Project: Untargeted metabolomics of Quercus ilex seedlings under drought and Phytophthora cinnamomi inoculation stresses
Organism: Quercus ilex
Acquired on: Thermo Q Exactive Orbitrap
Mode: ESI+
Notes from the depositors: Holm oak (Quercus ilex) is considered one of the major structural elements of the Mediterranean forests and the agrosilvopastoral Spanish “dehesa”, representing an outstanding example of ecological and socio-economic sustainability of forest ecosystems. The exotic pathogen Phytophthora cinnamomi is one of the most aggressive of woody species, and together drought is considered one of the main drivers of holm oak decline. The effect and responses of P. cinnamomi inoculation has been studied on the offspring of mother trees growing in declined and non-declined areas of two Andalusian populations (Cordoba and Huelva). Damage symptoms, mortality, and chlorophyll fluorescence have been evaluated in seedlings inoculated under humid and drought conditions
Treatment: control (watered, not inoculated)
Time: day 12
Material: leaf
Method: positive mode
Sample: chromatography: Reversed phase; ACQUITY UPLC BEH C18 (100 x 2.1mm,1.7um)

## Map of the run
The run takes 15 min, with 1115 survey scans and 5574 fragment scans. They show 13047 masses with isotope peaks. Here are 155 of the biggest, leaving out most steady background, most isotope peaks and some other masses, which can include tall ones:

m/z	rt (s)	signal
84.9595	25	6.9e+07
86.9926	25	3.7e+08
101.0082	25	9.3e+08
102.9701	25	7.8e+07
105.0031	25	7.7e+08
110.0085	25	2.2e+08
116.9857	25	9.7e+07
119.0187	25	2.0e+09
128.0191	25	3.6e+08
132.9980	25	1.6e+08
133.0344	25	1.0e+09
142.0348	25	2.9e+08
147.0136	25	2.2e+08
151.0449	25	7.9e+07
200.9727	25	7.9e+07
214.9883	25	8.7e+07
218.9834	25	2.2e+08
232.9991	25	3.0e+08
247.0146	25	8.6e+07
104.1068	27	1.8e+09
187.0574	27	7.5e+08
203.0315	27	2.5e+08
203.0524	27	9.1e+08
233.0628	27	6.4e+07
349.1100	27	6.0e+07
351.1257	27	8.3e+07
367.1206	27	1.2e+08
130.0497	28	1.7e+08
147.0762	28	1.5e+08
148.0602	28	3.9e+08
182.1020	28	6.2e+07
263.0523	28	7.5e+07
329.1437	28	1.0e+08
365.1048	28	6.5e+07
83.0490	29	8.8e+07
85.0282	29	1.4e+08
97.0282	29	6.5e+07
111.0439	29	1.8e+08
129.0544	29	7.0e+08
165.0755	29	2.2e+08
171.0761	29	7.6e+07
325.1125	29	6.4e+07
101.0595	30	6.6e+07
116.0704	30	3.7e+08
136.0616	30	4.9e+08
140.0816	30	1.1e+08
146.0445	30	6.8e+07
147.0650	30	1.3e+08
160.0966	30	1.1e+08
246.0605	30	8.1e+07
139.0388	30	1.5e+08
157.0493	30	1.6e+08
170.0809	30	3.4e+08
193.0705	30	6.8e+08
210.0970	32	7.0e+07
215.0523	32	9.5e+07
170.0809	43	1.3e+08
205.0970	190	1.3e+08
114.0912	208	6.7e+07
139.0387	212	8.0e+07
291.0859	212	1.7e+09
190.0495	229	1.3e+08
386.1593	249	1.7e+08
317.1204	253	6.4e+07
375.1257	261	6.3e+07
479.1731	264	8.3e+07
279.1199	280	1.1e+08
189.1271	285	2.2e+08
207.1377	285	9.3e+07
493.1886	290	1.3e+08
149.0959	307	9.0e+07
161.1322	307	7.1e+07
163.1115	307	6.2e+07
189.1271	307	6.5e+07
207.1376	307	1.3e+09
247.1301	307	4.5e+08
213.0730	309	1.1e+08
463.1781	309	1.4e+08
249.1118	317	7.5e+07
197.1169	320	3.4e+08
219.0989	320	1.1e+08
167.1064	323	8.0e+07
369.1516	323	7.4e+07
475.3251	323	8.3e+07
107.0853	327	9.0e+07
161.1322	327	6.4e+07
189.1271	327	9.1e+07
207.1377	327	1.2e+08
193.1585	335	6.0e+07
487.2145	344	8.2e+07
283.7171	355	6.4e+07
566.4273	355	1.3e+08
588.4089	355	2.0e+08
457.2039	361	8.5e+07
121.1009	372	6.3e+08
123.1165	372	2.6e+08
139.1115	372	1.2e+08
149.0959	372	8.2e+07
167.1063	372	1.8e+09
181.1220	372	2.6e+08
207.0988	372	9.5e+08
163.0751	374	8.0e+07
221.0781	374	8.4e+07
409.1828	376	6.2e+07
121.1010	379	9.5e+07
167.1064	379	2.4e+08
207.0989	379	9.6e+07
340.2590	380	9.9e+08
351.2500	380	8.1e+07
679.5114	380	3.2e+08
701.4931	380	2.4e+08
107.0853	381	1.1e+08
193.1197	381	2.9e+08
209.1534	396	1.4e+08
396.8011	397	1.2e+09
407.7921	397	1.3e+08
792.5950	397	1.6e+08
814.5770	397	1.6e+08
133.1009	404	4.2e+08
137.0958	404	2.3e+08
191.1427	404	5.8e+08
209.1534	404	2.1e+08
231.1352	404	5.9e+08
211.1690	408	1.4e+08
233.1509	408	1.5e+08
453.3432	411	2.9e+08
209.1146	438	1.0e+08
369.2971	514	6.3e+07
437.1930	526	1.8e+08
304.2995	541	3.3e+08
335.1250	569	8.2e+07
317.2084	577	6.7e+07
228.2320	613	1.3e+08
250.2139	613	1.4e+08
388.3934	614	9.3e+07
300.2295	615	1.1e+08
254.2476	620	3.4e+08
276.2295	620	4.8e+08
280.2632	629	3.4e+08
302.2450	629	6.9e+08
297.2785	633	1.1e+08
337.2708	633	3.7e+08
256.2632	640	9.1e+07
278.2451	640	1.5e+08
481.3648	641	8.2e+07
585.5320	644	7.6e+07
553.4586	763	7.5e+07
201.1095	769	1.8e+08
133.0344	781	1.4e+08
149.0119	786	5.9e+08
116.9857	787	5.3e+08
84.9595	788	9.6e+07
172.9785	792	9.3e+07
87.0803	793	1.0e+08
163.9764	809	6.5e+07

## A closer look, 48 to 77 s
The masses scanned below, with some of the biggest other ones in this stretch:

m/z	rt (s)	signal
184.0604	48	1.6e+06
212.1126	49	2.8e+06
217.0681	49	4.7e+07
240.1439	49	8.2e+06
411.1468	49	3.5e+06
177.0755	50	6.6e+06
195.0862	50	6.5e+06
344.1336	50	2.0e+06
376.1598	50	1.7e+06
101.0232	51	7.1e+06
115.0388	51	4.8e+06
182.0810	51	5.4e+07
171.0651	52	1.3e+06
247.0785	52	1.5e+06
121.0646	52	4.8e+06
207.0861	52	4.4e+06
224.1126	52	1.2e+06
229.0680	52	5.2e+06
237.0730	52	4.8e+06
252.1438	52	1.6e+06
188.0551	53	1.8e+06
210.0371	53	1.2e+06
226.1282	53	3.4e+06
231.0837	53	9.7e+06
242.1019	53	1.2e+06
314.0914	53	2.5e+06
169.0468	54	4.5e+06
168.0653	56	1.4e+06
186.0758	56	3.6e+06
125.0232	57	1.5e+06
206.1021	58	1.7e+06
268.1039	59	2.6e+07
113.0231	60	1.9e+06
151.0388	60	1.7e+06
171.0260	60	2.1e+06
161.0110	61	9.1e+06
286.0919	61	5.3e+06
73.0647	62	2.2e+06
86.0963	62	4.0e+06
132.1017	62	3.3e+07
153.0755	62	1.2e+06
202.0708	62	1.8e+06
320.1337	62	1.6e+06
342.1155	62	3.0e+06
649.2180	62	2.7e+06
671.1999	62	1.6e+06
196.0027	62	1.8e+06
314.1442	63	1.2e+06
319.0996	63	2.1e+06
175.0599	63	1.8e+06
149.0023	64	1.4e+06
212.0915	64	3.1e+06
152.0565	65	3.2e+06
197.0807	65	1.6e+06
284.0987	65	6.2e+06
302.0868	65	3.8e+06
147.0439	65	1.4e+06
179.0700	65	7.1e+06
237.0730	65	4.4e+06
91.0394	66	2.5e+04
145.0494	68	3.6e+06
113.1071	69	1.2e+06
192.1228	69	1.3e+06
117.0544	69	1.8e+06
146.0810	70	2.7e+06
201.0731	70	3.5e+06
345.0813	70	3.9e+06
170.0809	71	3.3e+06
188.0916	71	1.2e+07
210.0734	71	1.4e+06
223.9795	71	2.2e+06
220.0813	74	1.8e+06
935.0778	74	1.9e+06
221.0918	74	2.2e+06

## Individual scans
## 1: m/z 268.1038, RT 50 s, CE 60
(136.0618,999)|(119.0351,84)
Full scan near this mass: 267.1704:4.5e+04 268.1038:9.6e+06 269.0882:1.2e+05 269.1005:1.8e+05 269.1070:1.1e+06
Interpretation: [M+H]+, C10H13N5O4, Nc1ncnc2c1ncn2C1OC(CO)C(O)C1O, Adenosine [level 2]

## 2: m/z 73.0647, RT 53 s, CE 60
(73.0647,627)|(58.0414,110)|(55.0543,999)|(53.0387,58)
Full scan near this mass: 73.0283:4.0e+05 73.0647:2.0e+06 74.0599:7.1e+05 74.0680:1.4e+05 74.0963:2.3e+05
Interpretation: Likely formula C4H8O ([M+H]+, ion C4H9O+). Estimated probability 0.95. Likely class: Organooxygen compounds.
Structure candidates for C4H8O [M+H]+, most likely first: Butanone, CCC(C)=O, p=0.30 | 2-methylpropanal, CC(C)C=O, p=0.11 | not listed, p=0.59

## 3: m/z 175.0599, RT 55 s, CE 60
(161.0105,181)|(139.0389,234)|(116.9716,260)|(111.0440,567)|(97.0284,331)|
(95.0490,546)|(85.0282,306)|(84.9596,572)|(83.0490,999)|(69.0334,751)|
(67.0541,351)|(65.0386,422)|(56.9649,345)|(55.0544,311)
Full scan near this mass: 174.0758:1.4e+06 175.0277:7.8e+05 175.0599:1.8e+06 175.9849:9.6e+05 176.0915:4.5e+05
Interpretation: Neutral losses: 2 H2O to 139.0389, CH2O2 + H2O to 111.0440. Fragments with one fitting formula: 111.0440 C6H7O2+, 95.0490 C6H7O+, 83.0490 C5H7O+, 69.0334 C4H5O+, 65.0386 C5H5+.

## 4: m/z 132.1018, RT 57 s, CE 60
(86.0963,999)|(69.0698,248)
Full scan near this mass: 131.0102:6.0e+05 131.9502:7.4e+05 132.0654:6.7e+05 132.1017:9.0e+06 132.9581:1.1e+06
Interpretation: Tentatively Isoleucine, CCC(C)C(N)C(=O)O or a related isomer (C6H13NO2, [M+H]+). Estimated probability 0.53. Likely class: Carboxylic acids and derivatives.

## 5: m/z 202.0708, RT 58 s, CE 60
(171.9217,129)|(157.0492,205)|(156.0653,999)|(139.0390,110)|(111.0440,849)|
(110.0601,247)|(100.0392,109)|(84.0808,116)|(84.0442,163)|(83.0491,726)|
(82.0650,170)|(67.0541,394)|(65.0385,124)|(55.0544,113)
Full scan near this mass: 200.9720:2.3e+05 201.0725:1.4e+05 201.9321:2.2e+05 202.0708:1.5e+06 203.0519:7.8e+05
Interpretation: The ion is C8H12NO5+. Estimated probability 0.99.

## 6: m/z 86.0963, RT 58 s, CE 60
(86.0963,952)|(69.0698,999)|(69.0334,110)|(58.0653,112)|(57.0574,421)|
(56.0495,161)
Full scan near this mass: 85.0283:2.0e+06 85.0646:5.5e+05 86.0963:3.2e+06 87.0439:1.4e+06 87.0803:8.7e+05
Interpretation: Elutes with scan 4, which has this ion among its fragments, so it may be a piece broken off in the ion source. Going by this scan only: The ion is C5H12N+. May be an in-source fragment. Estimated probability 1.00.

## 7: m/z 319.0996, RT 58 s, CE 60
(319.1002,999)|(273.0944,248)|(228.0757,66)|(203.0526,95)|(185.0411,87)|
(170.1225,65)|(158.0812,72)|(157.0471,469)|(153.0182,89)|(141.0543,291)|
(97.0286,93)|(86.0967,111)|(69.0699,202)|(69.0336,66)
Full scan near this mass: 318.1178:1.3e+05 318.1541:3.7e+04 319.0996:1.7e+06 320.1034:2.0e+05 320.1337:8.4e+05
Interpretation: Neutral losses: CH2O2 to 273.0944, C6H10O5 to 157.0471. Fragments with one fitting formula: 158.0812 C7H12NO3+, 141.0543 C7H9O3+, 97.0286 C5H5O2+, 86.0967 C5H12N+, 69.0699 C5H9+.

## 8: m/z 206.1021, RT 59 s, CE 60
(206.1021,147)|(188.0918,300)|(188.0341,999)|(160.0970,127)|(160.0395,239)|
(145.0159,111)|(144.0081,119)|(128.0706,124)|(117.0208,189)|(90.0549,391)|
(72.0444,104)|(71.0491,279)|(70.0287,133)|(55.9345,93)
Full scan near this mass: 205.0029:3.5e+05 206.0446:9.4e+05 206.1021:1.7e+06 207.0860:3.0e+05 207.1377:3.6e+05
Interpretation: Likely formula C8H15NO5 ([M+H]+, ion C8H16NO5+).

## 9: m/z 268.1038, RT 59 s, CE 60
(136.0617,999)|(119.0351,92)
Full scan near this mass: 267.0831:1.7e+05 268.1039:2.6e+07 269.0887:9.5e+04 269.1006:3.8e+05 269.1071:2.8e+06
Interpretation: [M+H]+ of C10H13N5O4, probably Adenosine, Nc1ncnc2c1ncn2C1OC(CO)C(O)C1O. Estimated probability 0.84. Likely class: Purine nucleosides.
Structure candidates for C10H13N5O4 [M+H]+, most likely first: Adenosine, Nc1ncnc2c1ncn2C1OC(CO)C(O)C1O, p=0.84 | not listed, p=0.16

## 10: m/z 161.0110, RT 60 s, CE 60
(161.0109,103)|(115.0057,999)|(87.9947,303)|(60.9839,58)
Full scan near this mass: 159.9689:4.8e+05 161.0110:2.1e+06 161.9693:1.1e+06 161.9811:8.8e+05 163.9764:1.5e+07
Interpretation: The ion is C5H6ClN2O2+. Estimated probability 1.00.

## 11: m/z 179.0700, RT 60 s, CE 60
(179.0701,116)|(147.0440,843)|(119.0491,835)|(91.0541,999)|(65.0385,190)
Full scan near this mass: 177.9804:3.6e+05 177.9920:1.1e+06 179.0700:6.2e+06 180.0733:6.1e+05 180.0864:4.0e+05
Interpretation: [M+H]+ of C10H10O3; best candidate, uncertain: Methyl 4-hydroxycinnamate, COC(=O)C=Cc1ccc(O)cc1. Estimated probability 0.52.
Structure candidates for C10H10O3 [M+H]+, most likely first: Methyl 4-hydroxycinnamate, COC(=O)C=Cc1ccc(O)cc1, p=0.52 | not listed, p=0.48

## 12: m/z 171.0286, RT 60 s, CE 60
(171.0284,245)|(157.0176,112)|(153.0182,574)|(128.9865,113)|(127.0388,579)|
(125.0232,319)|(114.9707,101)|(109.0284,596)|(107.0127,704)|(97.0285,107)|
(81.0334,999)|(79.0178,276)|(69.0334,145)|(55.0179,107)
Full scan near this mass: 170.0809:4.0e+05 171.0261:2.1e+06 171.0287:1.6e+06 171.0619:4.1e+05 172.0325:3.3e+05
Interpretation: Formula C7H6O5, ion [M+H]+. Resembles Gallic acid (O=C(O)c1cc(O)c(O)c(O)c1) but not peak for peak; possibly an isomer. (Benzenoids > Benzene and substituted derivatives)

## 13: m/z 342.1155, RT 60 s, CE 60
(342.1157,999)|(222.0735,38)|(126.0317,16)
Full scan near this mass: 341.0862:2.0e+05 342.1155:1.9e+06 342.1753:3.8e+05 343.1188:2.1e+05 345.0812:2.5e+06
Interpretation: The ion is C13H21NNaO8+. Another ion of the same compound would help confirm this. Estimated probability 0.97.

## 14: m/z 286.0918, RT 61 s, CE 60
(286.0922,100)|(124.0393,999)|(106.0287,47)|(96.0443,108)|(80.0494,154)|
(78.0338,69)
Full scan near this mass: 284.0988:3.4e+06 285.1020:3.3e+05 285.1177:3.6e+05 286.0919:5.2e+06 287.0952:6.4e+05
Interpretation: The ion is C12H16NO7+. Estimated probability 1.00.

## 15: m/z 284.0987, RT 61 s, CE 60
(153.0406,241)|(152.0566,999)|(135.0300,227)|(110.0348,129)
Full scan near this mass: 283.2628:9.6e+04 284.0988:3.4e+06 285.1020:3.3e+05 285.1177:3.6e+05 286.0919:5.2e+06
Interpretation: Likely formula C10H13N5O5 ([M+H]+, ion C10H14N5O5+). Estimated probability 1.00.
Structure candidates for C10H13N5O5 [M+H]+, most likely first: Guanosine, Nc1nc2c(ncn2C2OC(CO)C(O)C2O)c(=O)[nH]1, p=0.43 | not listed, p=0.57

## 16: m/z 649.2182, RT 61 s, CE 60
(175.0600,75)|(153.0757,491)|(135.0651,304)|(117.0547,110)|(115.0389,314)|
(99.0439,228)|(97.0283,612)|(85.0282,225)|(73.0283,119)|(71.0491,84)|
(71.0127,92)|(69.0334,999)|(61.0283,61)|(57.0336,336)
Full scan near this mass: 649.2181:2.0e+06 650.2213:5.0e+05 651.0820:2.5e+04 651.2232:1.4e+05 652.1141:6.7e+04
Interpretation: Tentative composition C24H41O20+. Estimated probability 0.83.

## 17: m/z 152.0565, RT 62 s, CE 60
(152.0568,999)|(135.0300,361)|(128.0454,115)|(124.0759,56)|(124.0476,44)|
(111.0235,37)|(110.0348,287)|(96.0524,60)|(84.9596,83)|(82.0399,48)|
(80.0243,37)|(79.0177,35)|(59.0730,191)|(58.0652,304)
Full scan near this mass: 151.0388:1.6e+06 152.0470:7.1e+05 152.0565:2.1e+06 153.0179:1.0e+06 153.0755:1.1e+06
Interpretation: Comes out with scan 15, which has this ion among its fragments, so it may be a piece formed before the scan. From this scan alone: Neutral losses: NH3 to 135.0300. Fragments with one fitting formula: 135.0300 C5H3N4O+, 110.0348 C4H4N3O+, 82.0399 C3H4N3+, 80.0243 C3H2N3+, 58.0652 C3H8N+.

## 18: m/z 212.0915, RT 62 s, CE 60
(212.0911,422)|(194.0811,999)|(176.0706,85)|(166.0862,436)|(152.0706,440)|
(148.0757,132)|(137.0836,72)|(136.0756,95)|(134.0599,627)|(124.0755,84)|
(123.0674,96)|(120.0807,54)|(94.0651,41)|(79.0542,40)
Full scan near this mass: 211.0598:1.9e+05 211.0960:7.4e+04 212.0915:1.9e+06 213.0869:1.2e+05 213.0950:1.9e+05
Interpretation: Likely formula C10H13NO4 ([M+H]+, ion C10H14NO4+). Estimated probability 0.97.
Structure candidates for C10H13NO4 [M+H]+, most likely first: Cc1ncc(CCC(=O)O)c(CO)c1O, p=0.33 | Cc1ncc(CO)c(CCC(=O)O)c1O, p=0.07 | not listed, p=0.60

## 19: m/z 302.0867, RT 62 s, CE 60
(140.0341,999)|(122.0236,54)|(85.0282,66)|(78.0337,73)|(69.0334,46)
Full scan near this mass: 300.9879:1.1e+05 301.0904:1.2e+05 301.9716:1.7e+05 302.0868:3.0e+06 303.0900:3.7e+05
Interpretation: The ion is C12H16NO8+. Estimated probability 1.00.

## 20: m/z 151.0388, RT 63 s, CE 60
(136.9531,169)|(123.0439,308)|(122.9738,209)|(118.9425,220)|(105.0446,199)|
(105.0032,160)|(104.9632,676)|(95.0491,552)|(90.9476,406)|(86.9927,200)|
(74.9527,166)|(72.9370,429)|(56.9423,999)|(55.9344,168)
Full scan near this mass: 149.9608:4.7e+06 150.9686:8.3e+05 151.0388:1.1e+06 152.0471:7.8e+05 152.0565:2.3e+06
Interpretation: Tentative composition C8H7O3+. Much of the strong signal is not assigned to this ion. The spectrum may be mixed.

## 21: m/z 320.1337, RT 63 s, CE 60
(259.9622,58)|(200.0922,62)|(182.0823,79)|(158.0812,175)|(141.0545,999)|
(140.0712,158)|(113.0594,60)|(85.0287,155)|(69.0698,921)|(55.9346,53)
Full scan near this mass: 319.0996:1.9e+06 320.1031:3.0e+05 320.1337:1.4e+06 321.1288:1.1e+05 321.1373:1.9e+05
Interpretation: The ion is C13H22NO8+. Estimated probability 0.99.

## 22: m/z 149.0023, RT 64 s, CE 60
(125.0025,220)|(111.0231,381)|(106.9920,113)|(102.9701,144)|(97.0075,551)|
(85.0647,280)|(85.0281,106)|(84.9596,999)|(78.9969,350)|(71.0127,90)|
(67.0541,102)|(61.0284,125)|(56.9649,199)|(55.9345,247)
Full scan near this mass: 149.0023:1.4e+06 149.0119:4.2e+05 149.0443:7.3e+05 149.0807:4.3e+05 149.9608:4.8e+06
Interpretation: Reads as calcium adduct ion (CaC5H5N2O+). This scan alone may not settle the call. Estimated probability 0.69. The spectrum may be mixed.

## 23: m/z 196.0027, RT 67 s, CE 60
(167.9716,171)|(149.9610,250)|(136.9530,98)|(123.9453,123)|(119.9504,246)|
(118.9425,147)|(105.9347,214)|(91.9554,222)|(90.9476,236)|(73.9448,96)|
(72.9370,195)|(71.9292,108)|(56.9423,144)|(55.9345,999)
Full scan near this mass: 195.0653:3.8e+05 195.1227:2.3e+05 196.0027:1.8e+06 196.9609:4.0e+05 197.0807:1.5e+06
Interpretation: Reads as inorganic or metal-containing ion. Estimated probability 0.80.

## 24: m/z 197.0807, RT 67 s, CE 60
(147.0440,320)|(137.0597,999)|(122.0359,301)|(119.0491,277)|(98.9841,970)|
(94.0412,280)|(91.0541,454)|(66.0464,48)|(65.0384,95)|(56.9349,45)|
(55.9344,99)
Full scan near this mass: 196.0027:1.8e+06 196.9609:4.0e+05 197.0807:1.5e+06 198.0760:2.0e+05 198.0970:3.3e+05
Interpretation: The ion is C10H13O4+. Estimated probability 1.00.
Structure candidates for C10H12O4 [M+H]+, most likely first: 4-[(E)-2-hydroxyethenyl]-2,6-dimethoxyphenol, COc1cc(C=CO)cc(OC)c1O, p=0.12 | COC=Cc1cc(O)c(O)c(OC)c1 (in silico), p=0.03 | not listed, p=0.85

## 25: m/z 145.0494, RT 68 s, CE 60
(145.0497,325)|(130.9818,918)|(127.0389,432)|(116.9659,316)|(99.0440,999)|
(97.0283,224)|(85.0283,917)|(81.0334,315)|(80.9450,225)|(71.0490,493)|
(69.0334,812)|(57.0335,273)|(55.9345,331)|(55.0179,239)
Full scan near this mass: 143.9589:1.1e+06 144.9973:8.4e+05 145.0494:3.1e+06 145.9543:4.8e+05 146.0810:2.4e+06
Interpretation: The ion is C6H9O4+. Estimated probability 1.00.

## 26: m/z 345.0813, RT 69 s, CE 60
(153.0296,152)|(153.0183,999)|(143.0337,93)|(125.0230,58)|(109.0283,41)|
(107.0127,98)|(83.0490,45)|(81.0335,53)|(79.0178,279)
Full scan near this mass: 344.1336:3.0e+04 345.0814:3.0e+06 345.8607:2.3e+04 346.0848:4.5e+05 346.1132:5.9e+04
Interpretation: The ion is C14H17O10+. Estimated probability 1.00. Likely class: Organooxygen compounds.

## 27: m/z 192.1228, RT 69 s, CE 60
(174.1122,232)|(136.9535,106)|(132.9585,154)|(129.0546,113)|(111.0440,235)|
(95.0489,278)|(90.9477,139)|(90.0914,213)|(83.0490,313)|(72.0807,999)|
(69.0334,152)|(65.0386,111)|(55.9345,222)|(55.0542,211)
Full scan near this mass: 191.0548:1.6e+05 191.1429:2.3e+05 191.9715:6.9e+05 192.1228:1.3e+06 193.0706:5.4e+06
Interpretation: The ion is C8H18NO4+. Estimated probability 0.99.

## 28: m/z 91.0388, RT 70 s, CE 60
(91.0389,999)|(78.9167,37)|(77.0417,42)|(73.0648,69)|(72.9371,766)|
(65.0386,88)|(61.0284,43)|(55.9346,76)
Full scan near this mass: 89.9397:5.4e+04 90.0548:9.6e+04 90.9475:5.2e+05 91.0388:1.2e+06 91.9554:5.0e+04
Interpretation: Likely formula C3H6O3 ([M+H]+, ion C3H7O3+).

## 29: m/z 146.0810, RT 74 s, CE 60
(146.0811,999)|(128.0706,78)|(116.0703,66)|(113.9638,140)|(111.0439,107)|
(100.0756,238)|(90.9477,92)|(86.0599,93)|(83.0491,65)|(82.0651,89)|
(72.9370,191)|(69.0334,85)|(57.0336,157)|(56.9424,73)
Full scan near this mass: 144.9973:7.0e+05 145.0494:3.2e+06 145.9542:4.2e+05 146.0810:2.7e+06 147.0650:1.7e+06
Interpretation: Tentative composition C6H12NO3+. Estimated probability 0.58.
Structure candidates for C6H11NO3 [M+H]+, most likely first: OCC12COCN1COC2, p=0.10 | not listed, p=0.90

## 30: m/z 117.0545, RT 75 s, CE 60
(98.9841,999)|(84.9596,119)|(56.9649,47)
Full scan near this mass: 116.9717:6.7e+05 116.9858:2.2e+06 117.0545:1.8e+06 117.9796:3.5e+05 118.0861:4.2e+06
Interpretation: Likely formula C5H8O3 ([M+H]+, ion C5H9O3+). Much of the strong signal is not assigned to this ion. The spectrum may be mixed.

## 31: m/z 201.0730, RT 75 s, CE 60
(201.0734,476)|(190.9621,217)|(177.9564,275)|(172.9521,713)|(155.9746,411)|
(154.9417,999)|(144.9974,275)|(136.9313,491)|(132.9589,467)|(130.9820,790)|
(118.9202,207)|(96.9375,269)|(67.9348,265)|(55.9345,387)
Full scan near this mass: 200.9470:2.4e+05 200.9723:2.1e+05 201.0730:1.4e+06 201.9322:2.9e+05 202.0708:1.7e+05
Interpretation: Tentative composition C7H14NaO5+. Much of the strong signal is not assigned to this ion.

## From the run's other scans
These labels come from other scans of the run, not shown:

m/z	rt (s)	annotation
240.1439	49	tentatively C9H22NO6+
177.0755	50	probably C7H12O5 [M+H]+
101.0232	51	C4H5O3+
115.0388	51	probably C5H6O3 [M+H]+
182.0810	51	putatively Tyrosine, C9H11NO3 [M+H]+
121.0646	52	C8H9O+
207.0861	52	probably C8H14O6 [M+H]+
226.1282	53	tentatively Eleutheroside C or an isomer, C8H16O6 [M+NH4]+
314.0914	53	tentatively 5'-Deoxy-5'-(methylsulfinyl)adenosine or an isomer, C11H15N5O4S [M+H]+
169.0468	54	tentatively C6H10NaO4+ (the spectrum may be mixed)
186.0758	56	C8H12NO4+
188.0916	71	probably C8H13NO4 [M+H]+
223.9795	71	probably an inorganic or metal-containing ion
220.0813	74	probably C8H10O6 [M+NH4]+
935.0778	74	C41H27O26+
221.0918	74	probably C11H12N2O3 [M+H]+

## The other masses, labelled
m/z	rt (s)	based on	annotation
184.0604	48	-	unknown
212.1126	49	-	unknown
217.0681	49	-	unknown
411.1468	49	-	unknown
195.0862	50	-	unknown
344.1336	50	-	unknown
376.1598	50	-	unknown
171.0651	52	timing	probably [M+H-2H2O]+ of the molecule that gives 207.0861 (C8H14O6)
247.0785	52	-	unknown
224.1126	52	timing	probably [M+NH4]+ of the molecule that gives 207.0861 (C8H14O6)
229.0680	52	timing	probably [M+Na]+ of the molecule that gives 207.0861 (C8H14O6)
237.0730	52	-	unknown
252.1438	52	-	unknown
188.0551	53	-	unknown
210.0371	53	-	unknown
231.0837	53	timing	probably [M+Na]+ of the molecule that gives 226.1282 (tentatively Eleutheroside C or an isomer)
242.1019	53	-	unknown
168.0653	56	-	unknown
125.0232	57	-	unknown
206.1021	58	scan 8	probably C8H15NO5 [M+H]+
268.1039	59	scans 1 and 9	putatively Adenosine, C10H13N5O4 [M+H]+
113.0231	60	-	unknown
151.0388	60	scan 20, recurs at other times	tentatively C8H7O3+ (the spectrum may be mixed) (perhaps background, or a peak's tail)
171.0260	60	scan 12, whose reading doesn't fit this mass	unknown
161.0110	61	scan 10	C5H6ClN2O2+
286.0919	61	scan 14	C12H16NO7+
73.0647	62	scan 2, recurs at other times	probably C4H8O [M+H]+ (perhaps background, or a peak's tail)
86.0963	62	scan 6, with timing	C5H12N+, probably an in-source fragment of the molecule that gives 132.1017 (tentatively Isoleucine or an isomer)
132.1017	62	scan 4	tentatively Isoleucine or an isomer, C6H13NO2 [M+H]+
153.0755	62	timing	probably an in-source fragment of the molecule that gives 649.2180 (tentatively C24H41O20+)
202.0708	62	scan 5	C8H12NO5+
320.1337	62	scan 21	C13H22NO8+
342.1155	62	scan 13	probably C13H21NNaO8+
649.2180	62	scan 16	tentatively C24H41O20+
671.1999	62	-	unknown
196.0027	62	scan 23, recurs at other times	probably an inorganic or metal-containing ion (perhaps background, or a peak's tail)
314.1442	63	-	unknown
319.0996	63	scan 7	unknown
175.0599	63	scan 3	unknown
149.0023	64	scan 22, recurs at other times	probably a calcium adduct ion (perhaps background, or a peak's tail)
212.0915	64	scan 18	probably C10H13NO4 [M+H]+
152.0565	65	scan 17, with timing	probably an in-source fragment of the molecule that gives 284.0987 (C10H13N5O5)
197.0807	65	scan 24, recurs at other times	C10H13O4+ (perhaps background, or a peak's tail)
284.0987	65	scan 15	probably C10H13N5O5 [M+H]+
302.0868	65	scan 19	C12H16NO8+
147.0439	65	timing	probably an in-source fragment of the molecule that gives 179.0700 (tentatively Methyl 4-hydroxycinnamate)
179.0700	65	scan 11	tentatively Methyl 4-hydroxycinnamate, C10H10O3 [M+H]+
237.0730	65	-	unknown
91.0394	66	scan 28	probably C3H6O3 [M+H]+
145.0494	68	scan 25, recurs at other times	C6H9O4+ (perhaps background, or a peak's tail)
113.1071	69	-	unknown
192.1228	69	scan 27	C8H18NO4+
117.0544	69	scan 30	probably C5H8O3 [M+H]+ (the spectrum may be mixed)
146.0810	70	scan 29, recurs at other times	tentatively C6H12NO3+ (perhaps background, or a peak's tail)
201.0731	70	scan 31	tentatively C7H14NaO5+ (the spectrum may be mixed)
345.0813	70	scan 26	C14H17O10+
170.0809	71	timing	probably [M+H-H2O]+ of the molecule that gives 188.0916 (C8H13NO4)
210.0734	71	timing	probably [M+Na]+ of the molecule that gives 188.0916 (C8H13NO4)

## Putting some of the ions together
- At 52 s, 4 masses probably come from one molecule, C8H14O6: 207.0861 [M+H]+, 229.0680 [M+Na]+, 224.1126 [M+NH4]+ and 171.0651 [M+H-2H2O]+.
- At 53 s, 2 masses probably come from one molecule, tentatively Eleutheroside C or an isomer (C8H16O6): 226.1282 [M+NH4]+ and 231.0837 [M+Na]+.
- At 62 s, 2 masses probably come from one molecule, tentatively Isoleucine or an isomer (C6H13NO2): 132.1017 [M+H]+ and 86.0963 fragment.
- At 65 s, 2 masses probably come from one molecule, C10H13N5O5: 284.0987 [M+H]+ and 152.0565 fragment.
- At 65 s, 2 masses probably come from one molecule, tentatively Methyl 4-hydroxycinnamate (C10H10O3): 179.0700 [M+H]+ and 147.0439 fragment.
- At 71 s, 3 masses probably come from one molecule, C8H13NO4: 188.0916 [M+H]+, 210.0734 [M+Na]+ and 170.0809 [M+H-H2O]+.